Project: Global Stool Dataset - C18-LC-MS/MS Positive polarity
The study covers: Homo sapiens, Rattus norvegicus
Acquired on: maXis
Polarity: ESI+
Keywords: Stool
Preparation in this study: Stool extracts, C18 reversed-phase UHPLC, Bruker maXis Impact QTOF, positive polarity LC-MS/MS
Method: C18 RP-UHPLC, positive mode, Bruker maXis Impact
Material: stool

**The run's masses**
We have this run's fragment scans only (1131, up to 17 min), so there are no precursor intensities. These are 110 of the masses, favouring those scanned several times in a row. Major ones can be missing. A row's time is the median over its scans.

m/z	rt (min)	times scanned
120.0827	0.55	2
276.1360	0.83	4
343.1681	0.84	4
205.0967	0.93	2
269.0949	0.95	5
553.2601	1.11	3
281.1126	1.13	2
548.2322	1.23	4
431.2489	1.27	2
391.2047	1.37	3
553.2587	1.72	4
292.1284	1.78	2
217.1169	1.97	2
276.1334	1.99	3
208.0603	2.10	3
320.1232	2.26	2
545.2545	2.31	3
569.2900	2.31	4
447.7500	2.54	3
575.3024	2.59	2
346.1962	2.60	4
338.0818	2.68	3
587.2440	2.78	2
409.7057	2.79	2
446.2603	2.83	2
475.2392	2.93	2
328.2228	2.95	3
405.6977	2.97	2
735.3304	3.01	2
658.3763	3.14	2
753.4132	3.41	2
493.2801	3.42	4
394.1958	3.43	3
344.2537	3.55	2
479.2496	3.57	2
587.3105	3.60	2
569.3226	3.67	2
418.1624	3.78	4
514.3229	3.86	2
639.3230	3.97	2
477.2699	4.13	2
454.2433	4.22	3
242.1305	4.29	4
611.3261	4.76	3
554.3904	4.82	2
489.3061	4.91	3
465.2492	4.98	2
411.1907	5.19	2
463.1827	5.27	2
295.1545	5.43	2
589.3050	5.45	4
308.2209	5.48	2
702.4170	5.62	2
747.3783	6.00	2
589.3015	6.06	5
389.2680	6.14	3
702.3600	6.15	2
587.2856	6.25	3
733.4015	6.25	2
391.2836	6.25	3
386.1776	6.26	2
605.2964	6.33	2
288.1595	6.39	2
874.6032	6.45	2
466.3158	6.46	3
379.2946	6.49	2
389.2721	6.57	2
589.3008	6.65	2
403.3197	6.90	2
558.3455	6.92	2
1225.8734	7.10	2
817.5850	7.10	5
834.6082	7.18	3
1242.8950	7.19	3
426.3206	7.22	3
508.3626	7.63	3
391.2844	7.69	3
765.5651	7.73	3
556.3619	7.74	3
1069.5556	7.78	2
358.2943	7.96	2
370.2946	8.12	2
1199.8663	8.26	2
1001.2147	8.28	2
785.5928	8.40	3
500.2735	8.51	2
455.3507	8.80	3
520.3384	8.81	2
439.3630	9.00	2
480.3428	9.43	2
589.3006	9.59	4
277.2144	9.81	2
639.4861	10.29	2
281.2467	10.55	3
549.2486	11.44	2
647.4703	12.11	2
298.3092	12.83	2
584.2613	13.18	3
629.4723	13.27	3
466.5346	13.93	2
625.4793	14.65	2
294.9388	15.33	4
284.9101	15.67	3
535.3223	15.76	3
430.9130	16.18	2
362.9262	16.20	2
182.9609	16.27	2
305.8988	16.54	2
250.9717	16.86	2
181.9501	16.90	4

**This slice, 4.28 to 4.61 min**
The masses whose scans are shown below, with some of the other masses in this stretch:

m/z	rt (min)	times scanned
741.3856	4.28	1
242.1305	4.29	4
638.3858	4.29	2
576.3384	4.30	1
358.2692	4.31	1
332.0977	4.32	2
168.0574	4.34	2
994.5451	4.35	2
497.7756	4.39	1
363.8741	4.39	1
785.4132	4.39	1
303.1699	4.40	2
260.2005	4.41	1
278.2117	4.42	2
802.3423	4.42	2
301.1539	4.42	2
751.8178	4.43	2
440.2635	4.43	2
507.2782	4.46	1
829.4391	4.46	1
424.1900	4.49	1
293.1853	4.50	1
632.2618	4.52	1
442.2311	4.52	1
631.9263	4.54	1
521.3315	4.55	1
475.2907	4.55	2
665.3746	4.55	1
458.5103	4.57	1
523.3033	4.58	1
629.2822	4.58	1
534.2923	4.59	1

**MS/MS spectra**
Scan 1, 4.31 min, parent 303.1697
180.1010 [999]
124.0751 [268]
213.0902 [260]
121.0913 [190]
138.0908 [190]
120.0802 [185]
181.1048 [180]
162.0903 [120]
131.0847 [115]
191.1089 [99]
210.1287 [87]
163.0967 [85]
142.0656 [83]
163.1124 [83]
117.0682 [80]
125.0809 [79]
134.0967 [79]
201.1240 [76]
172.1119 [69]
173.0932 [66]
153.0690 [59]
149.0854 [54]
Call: Tentative composition C17H23N2O3+. (p = 0.58).
Assigned peaks:
- 120.0802 C8H10N+ (loss of C9H13NO3)
- 124.0751 C7H10NO+ (loss of C10H13NO2)
- 131.0847 C10H11+ (loss of C7H12N2O3)
- 134.0967 C9H12N+ (loss of C8H11NO3)
- 138.0908 C8H12NO+ (loss of C9H11NO2)
- 142.0656 C10H8N+ (loss of C7H15NO3)
- 153.0690 C12H9+ (loss of C5H14N2O3)
- 162.0903 C10H12NO+ (loss of C7H11NO2)
- 163.1124 C11H15O+ (loss of C6H8N2O2)
- 172.1119 C12H14N+ (loss of C5H9NO3)
- 180.1010 C10H14NO2+ (loss of C7H9NO)
- 201.1240 C9H17N2O3+ (loss of C8H6)
- 213.0902 C14H13O2+ (loss of C3H10N2O)

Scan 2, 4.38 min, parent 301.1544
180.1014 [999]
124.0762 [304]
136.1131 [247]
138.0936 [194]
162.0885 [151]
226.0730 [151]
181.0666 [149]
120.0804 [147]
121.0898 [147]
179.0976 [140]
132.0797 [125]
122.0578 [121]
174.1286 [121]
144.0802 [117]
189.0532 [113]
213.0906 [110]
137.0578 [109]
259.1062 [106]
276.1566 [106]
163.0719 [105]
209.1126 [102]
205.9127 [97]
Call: Likely formula C17H20N2O3 ([M+H]+, ion C17H21N2O3+). (p = 0.85).
Assigned peaks:
- 120.0804 C8H10N+ (loss of C9H11NO3)
- 124.0762 C7H10NO+ (loss of C10H11NO2)
- 132.0797 C9H10N+ (loss of C8H11NO3)
- 144.0802 C10H10N+ (loss of C7H11NO3)
- 180.1014 C10H14NO2+ (loss of C7H7NO)
- 189.0532 C11H9O3+ (loss of C6H12N2)
- 213.0906 C14H13O2+ (loss of C3H8N2O)
- 226.0730 C13H10N2O2+•
- 259.1062 C14H15N2O3+ (loss of C3H6)

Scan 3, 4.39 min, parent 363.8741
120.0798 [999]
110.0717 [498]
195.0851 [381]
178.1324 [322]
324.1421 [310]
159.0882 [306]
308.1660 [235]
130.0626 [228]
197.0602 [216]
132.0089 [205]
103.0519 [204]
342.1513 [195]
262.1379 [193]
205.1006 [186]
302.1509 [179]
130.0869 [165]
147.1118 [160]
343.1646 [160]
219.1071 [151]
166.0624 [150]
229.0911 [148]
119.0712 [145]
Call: Low-mass fragments fit 147.1118 C6H15N2O2+, 130.0869 C6H12NO2+, 120.0798 C8H10N+. Commonly read as 120.0798 (phenylalanine immonium), though other structures fit.

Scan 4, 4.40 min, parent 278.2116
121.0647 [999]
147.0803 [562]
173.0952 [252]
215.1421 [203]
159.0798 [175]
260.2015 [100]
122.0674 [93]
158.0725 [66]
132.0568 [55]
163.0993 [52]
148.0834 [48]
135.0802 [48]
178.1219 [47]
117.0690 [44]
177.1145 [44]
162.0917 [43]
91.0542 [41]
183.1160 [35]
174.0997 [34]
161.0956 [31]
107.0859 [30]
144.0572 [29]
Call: Putatively Venlafaxine (C17H27NO2, [M+H]+): C(CN(C)C)(c1ccc(OC)cc1)C1(O)CCCCC1. Class: Phenol ethers.
Assigned peaks:
- 117.0690 C9H9+ (loss of C8H19NO2)
- 121.0647 C8H9O+ (loss of C9H19NO)
- 135.0802 C9H11O+ (loss of C8H17NO)
- 147.0803 C10H11O+ (loss of C7H17NO)
- 161.0956 C11H13O+ (loss of C6H15NO)
- 162.0917 C10H12NO+ (loss of C7H16O)
- 178.1219 C11H16NO+ (piece *C(CN(C)C)c1ccc(OC)cc1)
- 183.1160 C14H15+
- 215.1421 C15H19O+
- 260.2015 C17H26NO+ (loss of H2O)

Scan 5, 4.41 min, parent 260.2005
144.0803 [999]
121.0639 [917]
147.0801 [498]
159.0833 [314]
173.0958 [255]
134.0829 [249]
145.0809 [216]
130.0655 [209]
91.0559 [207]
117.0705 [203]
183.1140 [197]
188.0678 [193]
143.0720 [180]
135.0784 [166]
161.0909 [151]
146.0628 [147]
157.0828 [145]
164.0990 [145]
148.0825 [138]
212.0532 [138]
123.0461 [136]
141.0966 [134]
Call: Elutes with scan 4, and together they fit one molecule, C17H27NO2, as [M+H]+ there and [M+H-H2O]+ here. The ion is then C17H26NO+.

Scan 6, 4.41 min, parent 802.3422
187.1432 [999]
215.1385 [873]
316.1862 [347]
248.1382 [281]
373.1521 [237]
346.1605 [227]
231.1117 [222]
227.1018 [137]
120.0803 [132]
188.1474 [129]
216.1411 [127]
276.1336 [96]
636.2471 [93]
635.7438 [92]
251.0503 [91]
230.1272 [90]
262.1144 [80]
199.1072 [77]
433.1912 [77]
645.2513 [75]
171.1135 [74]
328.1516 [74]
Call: Low-mass fragments fit 120.0803 C8H10N+.

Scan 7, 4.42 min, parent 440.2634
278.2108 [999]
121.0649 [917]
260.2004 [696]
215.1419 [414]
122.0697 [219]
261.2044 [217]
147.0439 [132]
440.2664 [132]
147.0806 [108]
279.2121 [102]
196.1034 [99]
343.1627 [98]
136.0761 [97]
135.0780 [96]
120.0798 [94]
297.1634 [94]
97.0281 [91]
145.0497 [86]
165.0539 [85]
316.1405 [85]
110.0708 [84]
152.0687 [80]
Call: Tentative composition C23H38NO7+. (p = 0.83).
Assigned peaks:
- 97.0281 C5H5O2+
- 120.0798 C8H10N+
- 121.0649 C8H9O+
- 136.0761 C8H10NO+
- 145.0497 C6H9O4+
- 147.0439 C9H7O2+
- 147.0806 C10H11O+
- 165.0539 C9H9O3+
- 215.1419 C15H19O+
- 260.2004 C17H26NO+ (loss of C6H12O6)
- 278.2108 C17H28NO2+ (loss of C6H10O5)
- 440.2664 C23H38NO7+ precursor

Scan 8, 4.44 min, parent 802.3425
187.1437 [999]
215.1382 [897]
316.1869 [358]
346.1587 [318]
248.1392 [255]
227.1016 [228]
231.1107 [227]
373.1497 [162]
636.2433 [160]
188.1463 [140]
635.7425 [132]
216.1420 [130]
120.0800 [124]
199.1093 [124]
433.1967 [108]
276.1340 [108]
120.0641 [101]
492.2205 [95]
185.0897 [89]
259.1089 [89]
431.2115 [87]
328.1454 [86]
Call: Low-mass fragments fit 120.0800 C8H10N+, 120.0641 C4H10NO3+.

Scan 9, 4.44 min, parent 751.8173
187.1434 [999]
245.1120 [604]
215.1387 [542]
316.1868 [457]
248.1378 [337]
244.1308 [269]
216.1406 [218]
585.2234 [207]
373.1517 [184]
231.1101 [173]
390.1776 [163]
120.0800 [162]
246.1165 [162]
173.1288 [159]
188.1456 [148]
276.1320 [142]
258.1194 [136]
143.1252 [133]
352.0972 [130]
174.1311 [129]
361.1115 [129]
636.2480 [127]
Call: Low-mass fragments fit 120.0800 C8H10N+. Commonly read as 120.0800 (phenylalanine immonium), though other structures fit.

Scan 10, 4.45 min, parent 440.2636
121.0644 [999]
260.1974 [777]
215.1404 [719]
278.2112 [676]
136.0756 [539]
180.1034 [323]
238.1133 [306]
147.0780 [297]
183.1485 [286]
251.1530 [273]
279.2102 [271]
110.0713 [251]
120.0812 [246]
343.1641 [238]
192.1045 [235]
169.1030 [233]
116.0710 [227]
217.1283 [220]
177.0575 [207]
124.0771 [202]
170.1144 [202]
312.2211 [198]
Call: Tentative composition C23H38NO7+. This scan alone may not settle the call.

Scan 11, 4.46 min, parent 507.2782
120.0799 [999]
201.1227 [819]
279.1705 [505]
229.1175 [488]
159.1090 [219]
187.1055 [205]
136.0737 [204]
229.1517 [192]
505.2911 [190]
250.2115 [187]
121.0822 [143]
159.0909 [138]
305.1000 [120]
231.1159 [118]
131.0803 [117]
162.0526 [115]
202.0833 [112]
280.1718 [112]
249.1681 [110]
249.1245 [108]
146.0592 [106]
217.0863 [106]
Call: Tentative composition C25H39N4O7+. (p = 0.56).
Structure candidates for C25H38N4O7 [M+H]+, most likely first:
- CC(C)CC(NC(=O)C(NC(=O)C(N)CCC(=O)O)C(C)C)C(=O)NC(Cc1ccccc1)C(=O)O: 21%
- CC(C)CC(NC(=O)C(Cc1ccccc1)NC(=O)C(NC(=O)C(N)CCC(=O)O)C(C)C)C(=O)O (in silico): 3%
- something else: 76%
Assigned peaks:
- 120.0799 C8H10N+
- 131.0803 C5H11N2O2+
- 146.0592 C9H8NO+
- 159.0909 C10H11N2+
- 201.1227 C9H17N2O3+
- 217.0863 C13H13O3+
- 229.1175 C10H17N2O4+
- 231.1159 C18H15+
- 249.1245 C16H15N3+•
- 249.1681 C12H25O5+
- 250.2115 C11H28N3O3+
- 279.1705 C15H23N2O3+
- 305.1000 C16H17O6+

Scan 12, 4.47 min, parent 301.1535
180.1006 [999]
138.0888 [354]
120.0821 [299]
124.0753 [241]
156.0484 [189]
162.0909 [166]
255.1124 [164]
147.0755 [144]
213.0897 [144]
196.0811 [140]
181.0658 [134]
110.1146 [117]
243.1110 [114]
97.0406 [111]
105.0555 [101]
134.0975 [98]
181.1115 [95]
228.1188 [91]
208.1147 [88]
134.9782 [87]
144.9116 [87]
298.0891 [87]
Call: Tentative composition C15H22N2NaO3+. This scan alone may not settle the call. (p = 0.74).
Assigned peaks:
- 124.0753 C7H10NO+ (loss of C8H12NNaO2)
- 138.0888 C6H13NNaO+ (loss of C9H9NO2)
- 147.0755 C5H11N2O3+ (loss of C10H11Na)
- 162.0909 C10H12NO+ (loss of C5H10NNaO2)
- 180.1006 C10H14NO2+ (loss of C5H8NNaO)
- 213.0897 C14H13O2+

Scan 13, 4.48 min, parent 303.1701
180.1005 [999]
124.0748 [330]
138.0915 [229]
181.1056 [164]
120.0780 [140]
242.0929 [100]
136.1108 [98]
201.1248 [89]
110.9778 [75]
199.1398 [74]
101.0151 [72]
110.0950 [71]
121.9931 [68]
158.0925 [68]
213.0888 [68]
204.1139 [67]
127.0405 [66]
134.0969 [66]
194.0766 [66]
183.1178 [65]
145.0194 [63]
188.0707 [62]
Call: Likely formula C17H22N2O3 ([M+H]+, ion C17H23N2O3+). (p = 0.71).
Assigned peaks:
- 110.0950 C7H12N+ (loss of C10H11NO3)
- 124.0748 C7H10NO+ (loss of C10H13NO2)
- 134.0969 C9H12N+ (loss of C8H11NO3)
- 136.1108 C9H14N+ (loss of C8H9NO3)
- 138.0915 C8H12NO+ (loss of C9H11NO2)
- 180.1005 C10H14NO2+ (loss of C7H9NO)
- 188.0707 C11H10NO2+ (loss of C6H13NO)

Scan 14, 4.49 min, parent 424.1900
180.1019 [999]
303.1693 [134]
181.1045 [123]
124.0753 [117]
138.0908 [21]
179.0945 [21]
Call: Candidate ion formulas, none certain: C20H30N3O5S+, score 0.22.

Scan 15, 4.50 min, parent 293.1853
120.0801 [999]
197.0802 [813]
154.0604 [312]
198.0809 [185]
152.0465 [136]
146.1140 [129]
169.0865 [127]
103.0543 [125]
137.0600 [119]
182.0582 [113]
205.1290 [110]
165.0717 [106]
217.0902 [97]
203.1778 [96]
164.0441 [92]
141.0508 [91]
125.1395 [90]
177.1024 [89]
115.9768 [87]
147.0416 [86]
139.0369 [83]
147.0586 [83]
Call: Likely formula C16H24N2O3 ([M+H]+, ion C16H25N2O3+). Some main peaks are unassigned, so the spectrum may be mixed.

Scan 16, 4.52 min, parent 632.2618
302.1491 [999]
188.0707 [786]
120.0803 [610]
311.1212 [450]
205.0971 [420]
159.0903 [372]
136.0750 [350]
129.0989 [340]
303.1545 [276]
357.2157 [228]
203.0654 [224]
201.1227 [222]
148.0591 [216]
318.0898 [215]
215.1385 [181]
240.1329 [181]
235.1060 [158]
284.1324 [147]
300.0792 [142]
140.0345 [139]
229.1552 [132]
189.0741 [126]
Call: Low-mass fragments fit 140.0345 C6H6NO3+, 120.0803 C8H10N+. Commonly read as 120.0803 (phenylalanine immonium), though other structures fit.

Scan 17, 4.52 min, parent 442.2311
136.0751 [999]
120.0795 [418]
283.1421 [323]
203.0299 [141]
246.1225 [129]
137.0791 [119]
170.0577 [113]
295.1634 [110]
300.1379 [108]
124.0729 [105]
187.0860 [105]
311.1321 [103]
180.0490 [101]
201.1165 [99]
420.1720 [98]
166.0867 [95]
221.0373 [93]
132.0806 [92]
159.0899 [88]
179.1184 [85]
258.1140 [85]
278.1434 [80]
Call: Tentative composition C24H32N3O5+. This scan alone may not settle the call. (p = 0.63).
Assigned peaks:
- 120.0795 C8H10N+
- 132.0806 C9H10N+
- 136.0751 C8H10NO+
- 166.0867 C9H12NO2+
- 170.0577 C8H10O4+•
- 179.1184 C10H15N2O+
- 187.0860 C11H11N2O+
- 246.1225 C13H16N3O2+ (loss of C11H16O3)
- 283.1421 C17H19N2O2+ (loss of C7H13NO3)
- 295.1634 C15H23N2O4+ (loss of C9H9NO)
- 300.1379 C21H18NO+

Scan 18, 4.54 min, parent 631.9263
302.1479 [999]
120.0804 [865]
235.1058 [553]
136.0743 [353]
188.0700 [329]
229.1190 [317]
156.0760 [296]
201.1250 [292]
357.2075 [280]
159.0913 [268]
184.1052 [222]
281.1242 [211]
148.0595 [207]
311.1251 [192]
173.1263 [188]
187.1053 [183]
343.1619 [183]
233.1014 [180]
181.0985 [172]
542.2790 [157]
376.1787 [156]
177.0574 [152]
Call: Low-mass fragments fit 159.0913 C10H11N2+, 120.0804 C8H10N+. Commonly read as 159.0913 (tryptophan immonium), 120.0804 (phenylalanine immonium), though other structures fit.

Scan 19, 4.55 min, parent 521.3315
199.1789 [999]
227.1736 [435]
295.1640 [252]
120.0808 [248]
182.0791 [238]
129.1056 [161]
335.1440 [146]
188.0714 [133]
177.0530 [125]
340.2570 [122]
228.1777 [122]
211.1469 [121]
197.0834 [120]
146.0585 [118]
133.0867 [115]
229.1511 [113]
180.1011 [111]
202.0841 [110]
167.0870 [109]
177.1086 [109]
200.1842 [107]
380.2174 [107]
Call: Tentative composition C27H45N4O6+. This scan alone may not settle the call. (p = 0.76).
Assigned peaks:
- 120.0808 C8H10N+
- 180.1011 C10H14NO2+
- 197.0834 C13H11NO+•
- 199.1789 C11H23N2O+
- 211.1469 C16H19+
- 227.1736 C12H23N2O2+
- 295.1640 C15H23N2O4+
- 340.2570 C18H34N3O3+ (loss of C9H11NO3)
- 380.2174 C19H30N3O5+ (loss of C8H15NO)

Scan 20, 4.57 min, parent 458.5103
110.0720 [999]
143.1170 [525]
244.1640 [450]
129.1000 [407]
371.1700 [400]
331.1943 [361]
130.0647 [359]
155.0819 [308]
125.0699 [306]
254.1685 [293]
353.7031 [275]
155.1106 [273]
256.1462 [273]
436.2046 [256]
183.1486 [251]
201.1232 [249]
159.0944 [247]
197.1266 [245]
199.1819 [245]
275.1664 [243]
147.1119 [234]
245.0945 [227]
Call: Low-mass fragments fit 147.1119 C6H15N2O2+, 130.0647 C9H8N+. Commonly read as 130.0647 (indole methylene), though other structures fit.

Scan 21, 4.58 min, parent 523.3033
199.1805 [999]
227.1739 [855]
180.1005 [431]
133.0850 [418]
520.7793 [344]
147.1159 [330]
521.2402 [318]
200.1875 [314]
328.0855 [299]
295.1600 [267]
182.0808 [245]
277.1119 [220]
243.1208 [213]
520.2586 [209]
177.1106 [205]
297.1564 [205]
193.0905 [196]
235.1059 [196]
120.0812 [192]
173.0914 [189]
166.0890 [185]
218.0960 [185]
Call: Low-mass fragments fit 147.1159 C11H15+, 120.0812 C8H10N+. Commonly read as 120.0812 (phenylalanine immonium), though other structures fit.

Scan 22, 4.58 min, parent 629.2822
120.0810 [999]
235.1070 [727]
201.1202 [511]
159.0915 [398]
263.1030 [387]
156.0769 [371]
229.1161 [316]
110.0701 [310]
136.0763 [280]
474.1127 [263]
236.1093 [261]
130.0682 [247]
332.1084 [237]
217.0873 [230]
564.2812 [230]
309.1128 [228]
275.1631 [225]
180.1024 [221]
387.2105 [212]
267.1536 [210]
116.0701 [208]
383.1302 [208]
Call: Low-mass fragments fit 136.0763 C8H10NO+, 120.0810 C8H10N+, 116.0701 C5H10NO2+. Commonly read as 136.0763 (tyrosine immonium), 120.0810 (phenylalanine immonium), though other structures fit.

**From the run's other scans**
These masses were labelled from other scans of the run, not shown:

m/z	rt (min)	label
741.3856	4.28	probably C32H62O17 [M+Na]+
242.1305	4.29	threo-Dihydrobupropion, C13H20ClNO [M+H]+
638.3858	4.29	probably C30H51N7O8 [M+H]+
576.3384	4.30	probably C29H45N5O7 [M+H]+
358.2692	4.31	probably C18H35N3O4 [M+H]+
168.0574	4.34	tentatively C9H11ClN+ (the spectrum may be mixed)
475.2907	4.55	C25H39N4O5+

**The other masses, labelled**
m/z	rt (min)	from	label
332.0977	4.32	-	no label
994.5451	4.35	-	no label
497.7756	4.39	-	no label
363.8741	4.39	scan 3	no label
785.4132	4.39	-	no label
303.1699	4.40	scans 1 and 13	probably C17H22N2O3 [M+H]+
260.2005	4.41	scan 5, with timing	probably [M+H-H2O]+ of the molecule that gives 278.2117 (putatively Venlafaxine)
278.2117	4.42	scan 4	putatively Venlafaxine, C17H27NO2 [M+H]+
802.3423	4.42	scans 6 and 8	no label
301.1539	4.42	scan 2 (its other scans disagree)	probably C17H20N2O3 [M+H]+
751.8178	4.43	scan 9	no label
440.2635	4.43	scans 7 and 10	tentatively C23H38NO7+
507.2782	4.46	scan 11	tentatively C25H39N4O7+
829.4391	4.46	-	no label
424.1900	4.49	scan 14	no label
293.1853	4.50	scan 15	probably C16H24N2O3 [M+H]+ (the spectrum may be mixed)
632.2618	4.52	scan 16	no label
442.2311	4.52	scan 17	tentatively C24H32N3O5+
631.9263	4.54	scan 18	no label
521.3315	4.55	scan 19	tentatively C27H45N4O6+
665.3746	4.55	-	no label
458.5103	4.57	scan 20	no label
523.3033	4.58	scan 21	no label
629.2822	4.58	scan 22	no label
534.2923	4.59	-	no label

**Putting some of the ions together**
- At 4.42 min, 2 masses probably come from one molecule, putatively Venlafaxine (C17H27NO2): 278.2117 [M+H]+ and 260.2005 [M+H-H2O]+.